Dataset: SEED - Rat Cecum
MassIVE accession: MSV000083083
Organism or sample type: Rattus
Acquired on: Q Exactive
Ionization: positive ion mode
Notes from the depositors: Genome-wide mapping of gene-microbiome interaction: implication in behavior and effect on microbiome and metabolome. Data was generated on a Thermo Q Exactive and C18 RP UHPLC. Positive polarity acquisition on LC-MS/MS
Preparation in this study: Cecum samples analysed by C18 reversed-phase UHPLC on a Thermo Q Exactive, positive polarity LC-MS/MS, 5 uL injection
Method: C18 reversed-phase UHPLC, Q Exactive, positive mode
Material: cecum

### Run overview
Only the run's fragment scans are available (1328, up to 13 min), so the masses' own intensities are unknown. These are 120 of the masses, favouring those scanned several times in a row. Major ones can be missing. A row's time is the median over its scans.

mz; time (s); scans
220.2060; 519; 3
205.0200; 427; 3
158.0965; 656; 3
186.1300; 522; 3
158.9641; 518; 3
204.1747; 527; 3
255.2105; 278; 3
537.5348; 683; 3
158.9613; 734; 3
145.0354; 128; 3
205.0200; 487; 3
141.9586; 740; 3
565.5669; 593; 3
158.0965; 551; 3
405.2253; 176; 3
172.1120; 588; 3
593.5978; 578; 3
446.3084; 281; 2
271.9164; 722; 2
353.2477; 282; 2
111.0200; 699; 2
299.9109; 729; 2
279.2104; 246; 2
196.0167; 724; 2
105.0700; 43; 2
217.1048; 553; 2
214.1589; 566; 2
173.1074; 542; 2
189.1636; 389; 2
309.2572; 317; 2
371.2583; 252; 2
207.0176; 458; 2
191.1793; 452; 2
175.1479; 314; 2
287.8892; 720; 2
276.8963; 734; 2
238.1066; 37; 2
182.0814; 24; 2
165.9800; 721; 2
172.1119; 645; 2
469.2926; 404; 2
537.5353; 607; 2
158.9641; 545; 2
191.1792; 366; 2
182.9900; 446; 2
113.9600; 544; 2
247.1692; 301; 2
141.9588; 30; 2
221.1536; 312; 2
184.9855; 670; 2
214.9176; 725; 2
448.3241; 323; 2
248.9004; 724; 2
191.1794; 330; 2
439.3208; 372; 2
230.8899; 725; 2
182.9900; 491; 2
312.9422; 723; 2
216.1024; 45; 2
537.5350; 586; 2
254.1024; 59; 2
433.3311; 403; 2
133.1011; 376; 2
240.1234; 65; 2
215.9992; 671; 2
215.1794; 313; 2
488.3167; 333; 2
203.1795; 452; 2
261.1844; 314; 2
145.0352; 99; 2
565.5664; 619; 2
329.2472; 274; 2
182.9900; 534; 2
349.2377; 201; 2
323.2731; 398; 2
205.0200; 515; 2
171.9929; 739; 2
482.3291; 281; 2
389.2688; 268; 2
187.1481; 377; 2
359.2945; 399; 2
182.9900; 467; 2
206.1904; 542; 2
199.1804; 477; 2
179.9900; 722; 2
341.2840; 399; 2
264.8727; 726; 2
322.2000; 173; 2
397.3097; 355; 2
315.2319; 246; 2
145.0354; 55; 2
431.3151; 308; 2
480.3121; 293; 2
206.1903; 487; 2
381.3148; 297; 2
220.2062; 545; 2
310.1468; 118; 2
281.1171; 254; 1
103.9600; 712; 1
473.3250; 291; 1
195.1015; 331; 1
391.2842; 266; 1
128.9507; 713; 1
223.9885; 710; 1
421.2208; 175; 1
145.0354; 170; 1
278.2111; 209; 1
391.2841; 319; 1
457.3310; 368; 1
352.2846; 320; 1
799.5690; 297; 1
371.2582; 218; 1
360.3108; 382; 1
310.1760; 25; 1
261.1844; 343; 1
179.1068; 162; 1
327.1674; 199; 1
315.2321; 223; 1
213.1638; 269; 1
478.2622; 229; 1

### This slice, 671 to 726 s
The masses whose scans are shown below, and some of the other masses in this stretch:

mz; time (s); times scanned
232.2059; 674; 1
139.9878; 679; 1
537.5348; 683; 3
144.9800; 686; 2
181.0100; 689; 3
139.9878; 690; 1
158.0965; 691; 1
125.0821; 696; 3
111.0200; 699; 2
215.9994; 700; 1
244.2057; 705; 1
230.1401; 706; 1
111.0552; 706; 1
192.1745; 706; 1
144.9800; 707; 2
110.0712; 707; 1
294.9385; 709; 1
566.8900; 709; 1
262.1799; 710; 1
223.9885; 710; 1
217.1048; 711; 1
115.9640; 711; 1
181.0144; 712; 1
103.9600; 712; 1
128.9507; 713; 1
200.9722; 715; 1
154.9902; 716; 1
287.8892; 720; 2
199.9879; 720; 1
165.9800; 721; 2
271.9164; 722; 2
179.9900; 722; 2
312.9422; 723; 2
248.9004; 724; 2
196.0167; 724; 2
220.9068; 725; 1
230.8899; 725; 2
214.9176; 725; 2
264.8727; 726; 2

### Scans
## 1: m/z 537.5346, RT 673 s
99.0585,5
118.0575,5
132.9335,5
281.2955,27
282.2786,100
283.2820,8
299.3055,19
[M+H]+ of C34H68N2O2; a weak lead is N-[2-(hexadecanoylamino)ethyl]hexadecanamide, CCCCCCCCCCCCCCCC(=O)NCCNC(=O)CCCCCCCCCCCCCCC or something close to it. (p = 0.68). Class: Fatty Acyls.
Fragment ions: 281.2955 C18H37N2+; 282.2786 C18H36NO+; 299.3055 C18H39N2O+

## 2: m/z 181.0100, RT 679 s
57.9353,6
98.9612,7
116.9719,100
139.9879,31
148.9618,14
Reads as inorganic or metal-containing ion. (p = 0.80)

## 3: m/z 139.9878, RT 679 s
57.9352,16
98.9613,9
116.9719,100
Reads as inorganic or metal-containing ion. (p = 0.80)

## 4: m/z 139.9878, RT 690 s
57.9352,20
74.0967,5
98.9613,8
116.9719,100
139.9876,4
Reads as inorganic or metal-containing ion. (p = 0.80)

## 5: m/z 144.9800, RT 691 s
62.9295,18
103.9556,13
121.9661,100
Reads as inorganic or metal-containing ion. This scan alone may not settle the call. (p = 0.72)

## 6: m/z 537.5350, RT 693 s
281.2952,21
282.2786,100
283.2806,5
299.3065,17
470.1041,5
[M+H]+ of C34H68N2O2; a weak lead is N-[2-(hexadecanoylamino)ethyl]hexadecanamide, CCCCCCCCCCCCCCCC(=O)NCCNC(=O)CCCCCCCCCCCCCCC or something close to it. (p = 0.68). Class: Fatty Acyls.
Fragment ions: 281.2952 C18H37N2+; 282.2786 C18H36NO+; 299.3065 C18H39N2O+

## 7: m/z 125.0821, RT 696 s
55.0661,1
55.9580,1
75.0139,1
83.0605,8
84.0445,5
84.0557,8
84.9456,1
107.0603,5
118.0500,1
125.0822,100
Tentative composition C5H9N4+. (p = 0.88).
Fragment ions: 83.0605 C4H7N2+ (loss of CH2N2); 84.0557 C3H6N3+ (loss of C2H3N); 125.0822 C5H9N4+ (precursor)

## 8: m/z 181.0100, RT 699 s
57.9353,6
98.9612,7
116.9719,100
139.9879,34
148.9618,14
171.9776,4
Reads as inorganic or metal-containing ion. (p = 0.80)

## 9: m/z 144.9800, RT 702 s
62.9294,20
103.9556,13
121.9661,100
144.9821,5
Reads as inorganic or metal-containing ion. This scan alone may not settle the call. (p = 0.78)

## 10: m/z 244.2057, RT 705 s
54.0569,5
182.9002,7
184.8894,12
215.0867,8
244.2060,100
Tentative composition C17H26N+.

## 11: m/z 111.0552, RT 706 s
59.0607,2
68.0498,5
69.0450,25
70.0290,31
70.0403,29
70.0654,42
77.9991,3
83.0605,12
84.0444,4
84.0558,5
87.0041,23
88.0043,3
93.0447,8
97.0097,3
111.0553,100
Tentative composition C5H7N2O+. May be an in-source fragment.

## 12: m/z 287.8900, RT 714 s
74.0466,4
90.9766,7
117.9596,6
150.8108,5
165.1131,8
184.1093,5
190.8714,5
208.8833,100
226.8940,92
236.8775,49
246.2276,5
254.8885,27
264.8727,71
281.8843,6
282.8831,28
Reads as inorganic or metal-containing ion. (p = 0.80)

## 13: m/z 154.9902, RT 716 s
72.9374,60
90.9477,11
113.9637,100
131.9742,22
Reads as inorganic or metal-containing ion. (p = 0.80)

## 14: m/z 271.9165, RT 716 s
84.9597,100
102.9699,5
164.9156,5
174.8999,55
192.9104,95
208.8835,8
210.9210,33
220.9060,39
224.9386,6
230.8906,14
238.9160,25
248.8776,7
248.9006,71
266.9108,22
Reads as inorganic or metal-containing ion. (p = 0.80)

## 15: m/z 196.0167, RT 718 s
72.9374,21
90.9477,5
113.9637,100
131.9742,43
Reads as inorganic or metal-containing ion. (p = 0.80)

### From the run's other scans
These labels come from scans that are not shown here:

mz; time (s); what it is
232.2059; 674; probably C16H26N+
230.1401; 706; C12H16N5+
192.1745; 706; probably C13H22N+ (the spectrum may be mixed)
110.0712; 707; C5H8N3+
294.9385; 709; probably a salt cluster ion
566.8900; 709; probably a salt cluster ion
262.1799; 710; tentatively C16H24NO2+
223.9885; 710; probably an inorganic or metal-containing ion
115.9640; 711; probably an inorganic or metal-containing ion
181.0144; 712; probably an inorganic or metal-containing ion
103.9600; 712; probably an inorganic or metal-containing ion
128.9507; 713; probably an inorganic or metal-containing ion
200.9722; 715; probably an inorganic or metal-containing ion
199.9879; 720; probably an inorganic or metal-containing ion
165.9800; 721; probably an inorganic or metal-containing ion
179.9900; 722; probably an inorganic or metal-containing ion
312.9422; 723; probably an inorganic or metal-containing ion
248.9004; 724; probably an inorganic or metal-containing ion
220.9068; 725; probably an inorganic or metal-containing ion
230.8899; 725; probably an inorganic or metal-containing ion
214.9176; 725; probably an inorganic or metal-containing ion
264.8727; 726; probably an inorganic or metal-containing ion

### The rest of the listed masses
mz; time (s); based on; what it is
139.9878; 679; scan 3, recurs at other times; probably an inorganic or metal-containing ion (perhaps background, or a peak's tail)
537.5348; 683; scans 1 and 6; tentatively N-[2-(hexadecanoylamino)ethyl]hexadecanamide or an isomer, C34H68N2O2 [M+H]+, usually a lab contaminant
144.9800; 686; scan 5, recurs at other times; probably an inorganic or metal-containing ion (perhaps background, or a peak's tail)
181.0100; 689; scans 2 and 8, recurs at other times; probably an inorganic or metal-containing ion (perhaps background, or a peak's tail)
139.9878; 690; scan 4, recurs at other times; probably an inorganic or metal-containing ion (perhaps background, or a peak's tail)
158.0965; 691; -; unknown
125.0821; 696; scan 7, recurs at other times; tentatively C5H9N4+ (perhaps background, or a peak's tail)
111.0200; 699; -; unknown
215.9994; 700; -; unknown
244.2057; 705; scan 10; tentatively C17H26N+
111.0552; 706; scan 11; tentatively C5H7N2O+
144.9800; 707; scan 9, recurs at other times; probably an inorganic or metal-containing ion (perhaps background, or a peak's tail)
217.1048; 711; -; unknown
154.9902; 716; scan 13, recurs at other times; probably an inorganic or metal-containing ion (perhaps background, or a peak's tail)
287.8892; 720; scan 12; probably an inorganic or metal-containing ion
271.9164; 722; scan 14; probably an inorganic or metal-containing ion
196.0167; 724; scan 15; probably an inorganic or metal-containing ion